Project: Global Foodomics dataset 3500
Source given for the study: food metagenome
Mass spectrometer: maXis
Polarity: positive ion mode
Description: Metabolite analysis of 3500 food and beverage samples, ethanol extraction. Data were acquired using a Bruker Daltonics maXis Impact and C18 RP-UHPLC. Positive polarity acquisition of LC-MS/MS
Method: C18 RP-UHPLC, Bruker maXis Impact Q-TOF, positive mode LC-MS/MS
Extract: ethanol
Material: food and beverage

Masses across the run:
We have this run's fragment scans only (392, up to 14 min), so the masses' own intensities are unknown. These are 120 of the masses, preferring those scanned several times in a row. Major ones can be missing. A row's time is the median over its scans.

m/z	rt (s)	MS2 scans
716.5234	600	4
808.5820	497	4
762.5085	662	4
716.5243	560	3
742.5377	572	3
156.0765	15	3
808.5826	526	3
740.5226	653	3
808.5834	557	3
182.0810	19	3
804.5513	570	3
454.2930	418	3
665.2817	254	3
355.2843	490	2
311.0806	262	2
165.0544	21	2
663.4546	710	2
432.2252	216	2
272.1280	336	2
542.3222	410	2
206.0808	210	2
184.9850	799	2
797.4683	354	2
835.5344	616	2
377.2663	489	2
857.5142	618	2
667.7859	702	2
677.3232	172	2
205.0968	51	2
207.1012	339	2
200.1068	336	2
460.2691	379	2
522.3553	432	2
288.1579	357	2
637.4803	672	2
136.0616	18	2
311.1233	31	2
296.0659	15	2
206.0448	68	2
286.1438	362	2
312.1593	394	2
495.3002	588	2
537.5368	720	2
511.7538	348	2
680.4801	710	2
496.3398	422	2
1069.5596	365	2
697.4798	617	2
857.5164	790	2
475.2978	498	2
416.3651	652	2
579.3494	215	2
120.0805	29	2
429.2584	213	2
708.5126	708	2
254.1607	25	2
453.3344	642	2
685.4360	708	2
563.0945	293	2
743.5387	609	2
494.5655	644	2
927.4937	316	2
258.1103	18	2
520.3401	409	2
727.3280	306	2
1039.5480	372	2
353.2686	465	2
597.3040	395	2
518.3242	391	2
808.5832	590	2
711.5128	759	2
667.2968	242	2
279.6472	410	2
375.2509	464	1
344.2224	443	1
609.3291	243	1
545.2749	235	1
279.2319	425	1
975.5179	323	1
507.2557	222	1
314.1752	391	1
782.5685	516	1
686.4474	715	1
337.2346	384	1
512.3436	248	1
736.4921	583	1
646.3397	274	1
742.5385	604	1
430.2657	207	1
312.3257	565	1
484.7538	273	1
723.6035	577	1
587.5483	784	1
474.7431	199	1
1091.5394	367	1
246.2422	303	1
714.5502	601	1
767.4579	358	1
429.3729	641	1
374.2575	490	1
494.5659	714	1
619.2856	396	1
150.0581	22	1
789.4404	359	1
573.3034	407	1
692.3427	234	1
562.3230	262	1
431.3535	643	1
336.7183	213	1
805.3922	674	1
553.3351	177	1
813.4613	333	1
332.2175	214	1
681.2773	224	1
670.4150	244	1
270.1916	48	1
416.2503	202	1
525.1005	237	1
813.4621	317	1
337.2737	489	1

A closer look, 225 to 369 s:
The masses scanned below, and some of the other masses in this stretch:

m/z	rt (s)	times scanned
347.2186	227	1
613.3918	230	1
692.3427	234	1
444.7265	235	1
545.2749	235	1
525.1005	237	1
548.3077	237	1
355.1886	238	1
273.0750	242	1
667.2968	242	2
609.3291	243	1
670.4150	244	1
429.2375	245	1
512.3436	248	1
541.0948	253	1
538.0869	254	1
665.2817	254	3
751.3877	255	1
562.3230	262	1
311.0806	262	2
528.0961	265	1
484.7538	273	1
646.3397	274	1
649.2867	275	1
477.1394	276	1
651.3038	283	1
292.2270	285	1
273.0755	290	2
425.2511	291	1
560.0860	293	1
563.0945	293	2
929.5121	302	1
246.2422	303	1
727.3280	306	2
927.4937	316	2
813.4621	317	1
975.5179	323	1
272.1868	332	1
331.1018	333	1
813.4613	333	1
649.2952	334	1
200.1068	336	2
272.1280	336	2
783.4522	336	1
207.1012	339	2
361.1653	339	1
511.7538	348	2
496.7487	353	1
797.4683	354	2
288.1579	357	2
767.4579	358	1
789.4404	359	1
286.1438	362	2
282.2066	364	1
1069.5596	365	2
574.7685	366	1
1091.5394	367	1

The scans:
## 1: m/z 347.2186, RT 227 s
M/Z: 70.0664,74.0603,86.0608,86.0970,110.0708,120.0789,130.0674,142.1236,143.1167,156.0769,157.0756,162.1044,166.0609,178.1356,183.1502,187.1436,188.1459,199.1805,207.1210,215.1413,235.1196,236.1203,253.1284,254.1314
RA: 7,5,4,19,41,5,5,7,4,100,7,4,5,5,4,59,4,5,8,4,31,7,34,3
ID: Candidate ion formulas, none certain: C17H27N6O2+, score 0.12. Small ions: 157.0756 C10H9N2+, 110.0708 C5H8N3+, 86.0970 C5H12N+. Commonly read as 110.0708 (histidine immonium), 86.0970 (leucine or isoleucine immonium), though other structures fit.

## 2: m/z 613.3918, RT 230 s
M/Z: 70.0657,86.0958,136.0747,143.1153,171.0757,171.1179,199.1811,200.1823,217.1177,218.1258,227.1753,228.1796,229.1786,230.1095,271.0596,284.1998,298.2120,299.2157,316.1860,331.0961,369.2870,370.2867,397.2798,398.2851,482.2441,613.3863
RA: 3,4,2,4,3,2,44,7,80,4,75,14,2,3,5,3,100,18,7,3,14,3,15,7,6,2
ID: Assigned product ions: 316.1860 C14H26N3O5+, 298.2120 C15H28N3O3+, 227.1753 C12H23N2O2+, 217.1177 C9H17N2O4+, 86.0958 C5H12N+. Likely formula C29H52N6O8 ([M+H]+, ion C29H53N6O8+). (p = 0.96) Likely class: Polypeptides.

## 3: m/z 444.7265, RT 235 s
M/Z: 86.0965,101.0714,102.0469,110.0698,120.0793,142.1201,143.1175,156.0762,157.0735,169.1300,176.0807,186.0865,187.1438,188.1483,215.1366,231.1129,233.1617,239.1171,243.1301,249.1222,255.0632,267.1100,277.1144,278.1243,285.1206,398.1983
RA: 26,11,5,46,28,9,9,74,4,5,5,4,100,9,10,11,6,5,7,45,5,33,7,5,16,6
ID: Small ions: 156.0762 C6H10N3O2+, 101.0714 C4H9N2O+, 86.0965 C5H12N+. Commonly read as 86.0965 (leucine or isoleucine immonium), though other structures fit.

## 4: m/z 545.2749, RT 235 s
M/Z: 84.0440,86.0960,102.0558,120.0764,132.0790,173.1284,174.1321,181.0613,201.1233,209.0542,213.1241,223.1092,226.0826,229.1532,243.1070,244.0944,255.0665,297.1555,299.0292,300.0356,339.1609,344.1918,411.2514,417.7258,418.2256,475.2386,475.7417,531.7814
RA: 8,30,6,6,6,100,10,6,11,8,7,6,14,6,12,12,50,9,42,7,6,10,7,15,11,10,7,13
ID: Small ions: 86.0960 C5H12N+, 84.0440 C4H6NO+. Commonly read as 86.0960 (leucine or isoleucine immonium), though other structures fit.

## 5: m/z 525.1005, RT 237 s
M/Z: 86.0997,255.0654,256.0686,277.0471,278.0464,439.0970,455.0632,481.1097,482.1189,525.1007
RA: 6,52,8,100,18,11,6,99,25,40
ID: [M+Na]+ of C24H22O12; probably Malonyldaidzin, O=C(O)CC(=O)OCC1OC(Oc2ccc3c(=O)c(-c4ccc(O)cc4)coc3c2)C(O)C(O)C1O or a near isomer. (p = 0.83).
Possible structures for C24H22O12 [M+Na]+ (probability): Malonyldaidzin, O=C(O)CC(=O)OCC1OC(Oc2ccc3c(=O)c(-c4ccc(O)cc4)coc3c2)C(O)C(O)C1O 43%; O=C(O)CC(=O)OCC1OC(Oc2cc(O)c3c(=O)c(-c4ccccc4)coc3c2)C(O)C(O)C1O 7%; none of these 50%

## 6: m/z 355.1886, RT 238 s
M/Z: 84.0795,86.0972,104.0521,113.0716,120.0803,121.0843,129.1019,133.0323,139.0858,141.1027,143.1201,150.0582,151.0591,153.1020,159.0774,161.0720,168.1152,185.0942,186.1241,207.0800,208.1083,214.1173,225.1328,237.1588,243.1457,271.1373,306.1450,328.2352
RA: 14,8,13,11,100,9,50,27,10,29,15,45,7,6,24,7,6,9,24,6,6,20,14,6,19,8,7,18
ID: Small ions: 153.1020 C8H13N2O+, 141.1027 C7H13N2O+, 129.1019 C6H13N2O+, 120.0803 C8H10N+. Commonly read as 120.0803 (phenylalanine immonium), though other structures fit.

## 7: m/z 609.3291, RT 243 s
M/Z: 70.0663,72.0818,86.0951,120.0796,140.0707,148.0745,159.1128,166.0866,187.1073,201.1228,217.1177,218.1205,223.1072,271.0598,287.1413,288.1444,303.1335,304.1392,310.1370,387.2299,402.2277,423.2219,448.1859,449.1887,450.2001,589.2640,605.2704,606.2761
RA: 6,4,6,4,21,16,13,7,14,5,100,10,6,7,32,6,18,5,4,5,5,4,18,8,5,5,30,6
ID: Small ions: 166.0866 C9H12NO2+, 159.1128 C7H15N2O2+, 140.0707 C7H10NO2+.

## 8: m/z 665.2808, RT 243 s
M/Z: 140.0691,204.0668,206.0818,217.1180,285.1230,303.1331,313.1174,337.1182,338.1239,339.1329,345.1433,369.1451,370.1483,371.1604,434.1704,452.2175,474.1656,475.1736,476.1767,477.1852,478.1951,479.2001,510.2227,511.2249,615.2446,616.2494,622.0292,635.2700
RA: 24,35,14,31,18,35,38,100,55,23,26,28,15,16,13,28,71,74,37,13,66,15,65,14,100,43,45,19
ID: Likely formula C34H40N4O10 ([M+H]+, ion C34H41N4O10+). (p = 0.86) Likely class: Tetrapyrroles and derivatives.

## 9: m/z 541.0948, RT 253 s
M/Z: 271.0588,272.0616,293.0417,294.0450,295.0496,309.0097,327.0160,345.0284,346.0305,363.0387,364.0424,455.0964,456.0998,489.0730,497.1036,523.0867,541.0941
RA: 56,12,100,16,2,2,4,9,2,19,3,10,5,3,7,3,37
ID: [M+Na]+ of C24H22O13; probably Malonylgenistin, O=C(O)CC(=O)OCC1OC(Oc2cc(O)c3c(=O)c(-c4ccc(O)cc4)coc3c2)C(O)C(O)C1O or a near isomer. (p = 0.75).
Possible structures for C24H22O13 [M+Na]+ (probability): Malonylgenistin, O=C(O)CC(=O)OCC1OC(Oc2cc(O)c3c(=O)c(-c4ccc(O)cc4)coc3c2)C(O)C(O)C1O 23%; O=C(O)CC(=O)OCC1OC(Oc2cc(O)c3c(=O)cc(-c4ccc(O)cc4)oc3c2)C(O)C(O)C1O 16%; none of these 61%

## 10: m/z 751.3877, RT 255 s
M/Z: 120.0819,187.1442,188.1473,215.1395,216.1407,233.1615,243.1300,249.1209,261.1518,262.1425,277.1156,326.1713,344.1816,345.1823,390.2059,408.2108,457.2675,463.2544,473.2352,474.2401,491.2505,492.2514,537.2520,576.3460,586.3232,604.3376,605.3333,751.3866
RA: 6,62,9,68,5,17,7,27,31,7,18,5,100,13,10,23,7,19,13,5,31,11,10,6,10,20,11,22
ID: Best ion formula, uncertain: C35H55N6O12+. (p = 0.66).
Possible structures for C35H54N6O12 [M+H]+ (probability): CCC(C)C(NC(=O)C(Cc1ccccc1)NC(=O)C(NC(=O)C(CCC(=O)O)NC(=O)C(N)CC(C)C)C(C)O)C(=O)NC(CCC(=O)O)C(=O)O (in silico) 12%; none of these 88%

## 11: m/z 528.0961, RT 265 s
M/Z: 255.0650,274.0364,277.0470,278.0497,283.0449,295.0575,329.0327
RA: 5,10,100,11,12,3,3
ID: Candidate ion formulas, none certain: C25H22NO10S+, score 0.54. Under C25H22NO10S+: assigned ions: 283.0449 C12H11O8+, 274.0364 C10H12NO6S+, 255.0650 C15H11O4+.

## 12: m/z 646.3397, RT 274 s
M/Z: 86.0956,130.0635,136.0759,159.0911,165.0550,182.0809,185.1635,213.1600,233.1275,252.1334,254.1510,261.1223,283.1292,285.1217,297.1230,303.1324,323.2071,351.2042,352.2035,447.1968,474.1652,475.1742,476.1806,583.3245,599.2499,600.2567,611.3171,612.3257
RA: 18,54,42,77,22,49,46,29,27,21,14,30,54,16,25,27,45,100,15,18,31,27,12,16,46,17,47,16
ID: Small ions: 159.0911 C10H11N2+, 136.0759 C8H10NO+, 86.0956 C5H12N+. Commonly read as 159.0911 (tryptophan immonium), 136.0759 (tyrosine immonium), 86.0956 (leucine or isoleucine immonium), though other structures fit.

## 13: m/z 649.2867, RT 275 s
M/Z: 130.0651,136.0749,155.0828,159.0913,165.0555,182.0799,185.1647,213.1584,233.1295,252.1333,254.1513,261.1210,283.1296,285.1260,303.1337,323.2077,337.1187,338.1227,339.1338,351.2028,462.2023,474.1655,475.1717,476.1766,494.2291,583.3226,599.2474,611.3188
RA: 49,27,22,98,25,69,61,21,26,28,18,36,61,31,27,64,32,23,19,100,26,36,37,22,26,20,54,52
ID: Small ions: 159.0913 C10H11N2+, 130.0651 C9H8N+. Commonly read as 159.0913 (tryptophan immonium), 130.0651 (indole methylene), though other structures fit.

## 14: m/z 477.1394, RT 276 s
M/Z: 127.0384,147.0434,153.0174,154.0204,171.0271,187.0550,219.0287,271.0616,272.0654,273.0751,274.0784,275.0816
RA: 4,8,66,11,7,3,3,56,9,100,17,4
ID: [M+H]+ of C23H24O11; a weak lead is CC(=O)OCC1OC(Oc2cc(O)c3c(c2)OC(c2ccc(O)cc2)CC3=O)C(O)C(O)C1O or something close to it. (p = 0.52). Likely class: Flavonoids.
Possible structures for C23H24O11 [M+H]+ (probability): CC(=O)OCC1OC(Oc2cc(O)c3c(c2)OC(c2ccc(O)cc2)CC3=O)C(O)C(O)C1O 10%; none of these 90%

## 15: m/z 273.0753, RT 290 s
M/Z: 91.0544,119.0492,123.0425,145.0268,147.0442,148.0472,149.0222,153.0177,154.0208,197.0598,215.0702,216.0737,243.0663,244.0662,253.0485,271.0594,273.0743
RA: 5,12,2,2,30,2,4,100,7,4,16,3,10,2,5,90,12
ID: Likely formula C15H12O5 ([M+H]+, ion C15H13O5+). (p = 0.98)

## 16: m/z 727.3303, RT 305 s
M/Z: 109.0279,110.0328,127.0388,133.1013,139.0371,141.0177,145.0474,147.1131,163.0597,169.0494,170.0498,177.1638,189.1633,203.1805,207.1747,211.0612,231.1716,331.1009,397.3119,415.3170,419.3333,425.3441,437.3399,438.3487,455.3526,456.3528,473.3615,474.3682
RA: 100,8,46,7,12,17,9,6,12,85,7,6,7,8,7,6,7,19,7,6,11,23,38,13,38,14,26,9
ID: Small ions: 133.1013 C10H13+, 127.0388 C6H7O3+.

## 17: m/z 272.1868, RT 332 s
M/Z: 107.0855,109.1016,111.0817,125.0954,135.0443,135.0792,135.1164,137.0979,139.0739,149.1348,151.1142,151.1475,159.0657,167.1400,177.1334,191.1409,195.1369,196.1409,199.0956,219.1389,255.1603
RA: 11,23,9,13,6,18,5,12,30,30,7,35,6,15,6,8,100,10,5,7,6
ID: Small ions: 151.1475 C11H19+, 109.1016 C8H13+, 107.0855 C8H11+.

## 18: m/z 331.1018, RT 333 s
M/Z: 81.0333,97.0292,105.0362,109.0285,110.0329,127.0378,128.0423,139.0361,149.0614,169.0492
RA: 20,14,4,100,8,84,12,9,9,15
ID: Losses from the precursor: C6H10O5 to 169.0492. Small ions: 109.0285 C6H5O2+, 81.0333 C5H5O+.

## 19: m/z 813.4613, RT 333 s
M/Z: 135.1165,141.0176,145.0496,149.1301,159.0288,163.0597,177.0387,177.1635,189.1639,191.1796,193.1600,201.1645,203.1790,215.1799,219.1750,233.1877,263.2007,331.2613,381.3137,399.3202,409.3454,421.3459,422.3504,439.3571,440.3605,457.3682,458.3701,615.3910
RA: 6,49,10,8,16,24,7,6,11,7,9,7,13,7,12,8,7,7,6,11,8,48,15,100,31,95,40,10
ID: [M+H]+ of C42H68O15; a weak lead is Kudzusaponin SA1, CC1(C)CC2C3=CCC4C5(C)CCC(OC6OC(C(=O)O)C(O)C(O)C6OC6OC(CO)C(O)C(O)C6O)C(C)(CO)C5CCC4(C)C3(C)CCC2(C)C(O)C1O or something close to it. (p = 0.52).
Possible structures for C42H68O15 [M+H]+ (probability): Kudzusaponin SA1, CC1(C)CC2C3=CCC4C5(C)CCC(OC6OC(C(=O)O)C(O)C(O)C6OC6OC(CO)C(O)C(O)C6O)C(C)(CO)C5CCC4(C)C3(C)CCC2(C)C(O)C1O 35%; CC1(CO)CCC2(CO)C(O)CC3(C)C(=CCC4C5(C)CCC(OC6OC(C(=O)O)C(O)C(OC7OC(CO)C(O)C(O)C7O)C6O)C(C)(C)C5CCC43C)C2C1 4%; CC1(CO)CC(O)C2(C)CCC3(C)C(=CCC4C5(C)CCC(OC6OC(C(=O)O)C(O)C(O)C6OC6OC(CO)C(O)C(O)C6O)C(C)(CO)C5CCC43C)C2C1 4%; none of these 57%

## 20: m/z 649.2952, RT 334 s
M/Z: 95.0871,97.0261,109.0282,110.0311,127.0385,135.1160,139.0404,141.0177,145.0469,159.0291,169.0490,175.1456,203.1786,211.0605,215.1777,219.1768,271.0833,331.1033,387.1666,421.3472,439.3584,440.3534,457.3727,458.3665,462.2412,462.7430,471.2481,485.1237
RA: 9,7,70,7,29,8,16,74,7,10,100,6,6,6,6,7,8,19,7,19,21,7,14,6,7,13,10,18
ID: Small ions: 135.1160 C10H15+, 109.0282 C6H5O2+.

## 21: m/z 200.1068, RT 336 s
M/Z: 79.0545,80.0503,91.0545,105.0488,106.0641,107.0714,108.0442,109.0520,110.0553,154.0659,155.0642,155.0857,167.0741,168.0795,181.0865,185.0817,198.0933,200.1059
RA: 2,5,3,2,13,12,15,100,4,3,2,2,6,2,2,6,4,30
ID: Likely formula C13H13NO ([M+H]+, ion C13H14NO+). This scan alone may not settle the call. (p = 0.93)

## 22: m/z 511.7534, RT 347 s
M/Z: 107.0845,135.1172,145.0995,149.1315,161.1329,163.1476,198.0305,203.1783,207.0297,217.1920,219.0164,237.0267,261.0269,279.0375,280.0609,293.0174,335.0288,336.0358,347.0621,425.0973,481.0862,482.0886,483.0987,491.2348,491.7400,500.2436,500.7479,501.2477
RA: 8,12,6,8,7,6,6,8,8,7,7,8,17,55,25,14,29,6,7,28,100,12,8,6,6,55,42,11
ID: Small ions: 163.1476 C12H19+, 161.1329 C12H17+, 149.1315 C11H17+, 135.1172 C10H15+.

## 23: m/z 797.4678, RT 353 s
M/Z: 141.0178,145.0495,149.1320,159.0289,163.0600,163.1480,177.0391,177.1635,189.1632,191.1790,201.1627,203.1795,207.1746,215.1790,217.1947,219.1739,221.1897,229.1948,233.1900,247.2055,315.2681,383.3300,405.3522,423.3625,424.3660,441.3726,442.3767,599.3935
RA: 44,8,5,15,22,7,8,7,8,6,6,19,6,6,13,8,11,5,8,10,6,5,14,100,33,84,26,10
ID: Assigned ions: 441.3726 C30H49O2+, 423.3625 C30H47O+, 141.0178 C6H5O4+. [M+H]+ of C42H68O14; a weak lead is Soyasaponin III, CC1(C)CC(O)C2(C)CCC3(C)C(=CCC4C5(C)CCC(OC6OC(C(=O)O)C(O)C(O)C6OC6OC(CO)C(O)C(O)C6O)C(C)(CO)C5CCC43C)C2C1 or something close to it. (p = 0.69) Likely class: Prenol lipids.

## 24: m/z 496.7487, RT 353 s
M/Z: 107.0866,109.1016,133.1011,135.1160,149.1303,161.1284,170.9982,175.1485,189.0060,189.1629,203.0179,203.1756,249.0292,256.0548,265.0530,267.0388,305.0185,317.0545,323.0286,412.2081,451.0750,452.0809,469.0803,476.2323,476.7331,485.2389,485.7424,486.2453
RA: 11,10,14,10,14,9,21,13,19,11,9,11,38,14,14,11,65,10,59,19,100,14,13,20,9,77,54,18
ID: Small ions: 161.1284 C7H17N2O2+, 135.1160 C10H15+, 133.1011 C10H13+, 109.1016 C8H13+.

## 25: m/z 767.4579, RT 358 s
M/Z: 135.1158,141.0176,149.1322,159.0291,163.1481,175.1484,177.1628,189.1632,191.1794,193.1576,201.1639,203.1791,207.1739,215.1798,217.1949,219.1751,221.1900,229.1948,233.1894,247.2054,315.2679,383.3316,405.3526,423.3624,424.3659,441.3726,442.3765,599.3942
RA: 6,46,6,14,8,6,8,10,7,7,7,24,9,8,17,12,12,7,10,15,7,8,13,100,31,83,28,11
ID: [M+H]+ of C41H66O13; probably Soyasaponin IV, CC1(C)CC(O)C2(C)CCC3(C)C(=CCC4C5(C)CCC(OC6OC(C(=O)O)C(O)C(O)C6OC6OCC(O)C(O)C6O)C(C)(CO)C5CCC43C)C2C1 or a near isomer. (p = 0.85).
Possible structures for C41H66O13 [M+H]+ (probability): Soyasaponin IV, CC1(C)CC(O)C2(C)CCC3(C)C(=CCC4C5(C)CCC(OC6OC(C(=O)O)C(O)C(O)C6OC6OCC(O)C(O)C6O)C(C)(CO)C5CCC43C)C2C1 31%; CC1(C)CC(O)C2(C)CCC3(C)C(=CCC4C5(C)CCC(OC6OC(C(=O)O)C(O)C(O)C6OC6OC(CO)C(O)C6O)C(C)(CO)C5CCC43C)C2C1 5%; none of these 64%

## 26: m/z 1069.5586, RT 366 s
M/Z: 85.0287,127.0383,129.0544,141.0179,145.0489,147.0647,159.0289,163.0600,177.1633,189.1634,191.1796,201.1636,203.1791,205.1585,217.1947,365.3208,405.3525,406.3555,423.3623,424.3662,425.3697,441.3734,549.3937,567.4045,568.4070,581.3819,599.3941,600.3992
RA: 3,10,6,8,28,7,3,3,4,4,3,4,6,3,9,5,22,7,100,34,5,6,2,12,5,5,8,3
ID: Fragments: 423.3623 C30H47O+, 145.0489 C6H9O4+. [M+H]+ of C54H84O21; probably Soyasaponin bg, CC1=C(O)C(=O)CC(OC2CC(C)(C)CC3C4=CCC5C6(C)CCC(OC7OC(C(=O)O)C(O)C(O)C7OC7OC(CO)C(O)C(O)C7OC7OC(C)C(O)C(O)C7O)C(C)(CO)C6CCC5(C)C4(C)CCC23C)O1 or a near isomer. (p = 0.72)

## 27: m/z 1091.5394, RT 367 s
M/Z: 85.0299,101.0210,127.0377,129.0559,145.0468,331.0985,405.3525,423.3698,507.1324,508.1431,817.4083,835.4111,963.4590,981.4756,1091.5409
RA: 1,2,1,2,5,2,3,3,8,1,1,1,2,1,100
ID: Appears at about the same time as scan 26, and together they fit one molecule, C54H84O21, as [M+H]+ there and [M+Na]+ here. [M+Na]+ of C54H84O21; probably Soyasaponin bg, CC1=C(O)C(=O)CC(OC2CC(C)(C)CC3C4=CCC5C6(C)CCC(OC7OC(C(=O)O)C(O)C(O)C7OC7OC(CO)C(O)C(O)C7OC7OC(C)C(O)C(O)C7O)C(C)(CO)C6CCC5(C)C4(C)CCC23C)O1 or a near isomer. (p = 0.70) Likely class: Prenol lipids.

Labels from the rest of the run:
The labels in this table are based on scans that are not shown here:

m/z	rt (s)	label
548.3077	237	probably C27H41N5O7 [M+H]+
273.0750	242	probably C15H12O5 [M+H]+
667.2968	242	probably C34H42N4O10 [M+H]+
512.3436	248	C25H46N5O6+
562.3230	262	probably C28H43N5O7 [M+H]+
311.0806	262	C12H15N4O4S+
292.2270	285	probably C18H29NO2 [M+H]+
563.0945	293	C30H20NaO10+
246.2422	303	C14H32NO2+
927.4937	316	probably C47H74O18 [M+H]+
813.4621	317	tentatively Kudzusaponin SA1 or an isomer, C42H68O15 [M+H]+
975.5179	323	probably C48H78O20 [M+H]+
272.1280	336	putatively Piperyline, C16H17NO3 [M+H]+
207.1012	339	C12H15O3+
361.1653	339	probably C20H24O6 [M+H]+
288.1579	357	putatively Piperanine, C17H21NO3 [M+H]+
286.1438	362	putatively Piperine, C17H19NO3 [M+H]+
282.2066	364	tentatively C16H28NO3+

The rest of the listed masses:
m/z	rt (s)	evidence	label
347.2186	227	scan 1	unknown
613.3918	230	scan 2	probably C29H52N6O8 [M+H]+
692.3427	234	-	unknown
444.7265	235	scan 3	unknown
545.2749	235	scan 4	unknown
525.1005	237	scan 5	likely Malonyldaidzin or an isomer, C24H22O12 [M+Na]+
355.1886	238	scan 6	unknown
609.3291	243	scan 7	unknown
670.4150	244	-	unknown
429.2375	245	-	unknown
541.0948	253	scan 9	likely Malonylgenistin or an isomer, C24H22O13 [M+Na]+
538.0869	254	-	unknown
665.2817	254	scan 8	probably C34H40N4O10 [M+H]+
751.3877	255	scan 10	tentatively C35H55N6O12+
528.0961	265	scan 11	unknown
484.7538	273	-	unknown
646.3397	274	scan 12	unknown
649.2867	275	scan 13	unknown
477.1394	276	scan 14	tentatively CC(=O)OCC1OC(Oc2cc(O)c3c(c2)OC(c2ccc(O)cc2)CC3=O)C(O)C(O)C1O or an isomer, C23H24O11 [M+H]+
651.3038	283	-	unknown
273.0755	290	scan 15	probably C15H12O5 [M+H]+
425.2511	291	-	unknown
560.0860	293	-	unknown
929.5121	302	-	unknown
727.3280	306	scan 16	unknown
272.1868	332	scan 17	unknown
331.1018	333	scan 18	unknown
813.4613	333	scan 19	tentatively Kudzusaponin SA1 or an isomer, C42H68O15 [M+H]+
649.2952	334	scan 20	unknown
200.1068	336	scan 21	probably C13H13NO [M+H]+
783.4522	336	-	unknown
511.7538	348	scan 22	unknown
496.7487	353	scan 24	unknown
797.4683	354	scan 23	tentatively Soyasaponin III or an isomer, C42H68O14 [M+H]+
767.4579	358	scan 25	likely Soyasaponin IV or an isomer, C41H66O13 [M+H]+
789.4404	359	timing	probably [M+Na]+ of the molecule that gives 767.4579 (likely Soyasaponin IV or an isomer)
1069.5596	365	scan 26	likely Soyasaponin bg or an isomer, C54H84O21 [M+H]+
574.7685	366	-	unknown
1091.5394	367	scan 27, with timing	probably [M+Na]+ of the molecule that gives 1069.5596 (likely Soyasaponin bg or an isomer)

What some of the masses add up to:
- At 358 s, 2 masses probably come from one molecule, likely Soyasaponin IV or an isomer (C41H66O13): 767.4579 [M+H]+ and 789.4404 [M+Na]+.
- At 365 s, 2 masses probably come from one molecule, likely Soyasaponin bg or an isomer (C54H84O21): 1069.5596 [M+H]+ and 1091.5394 [M+Na]+.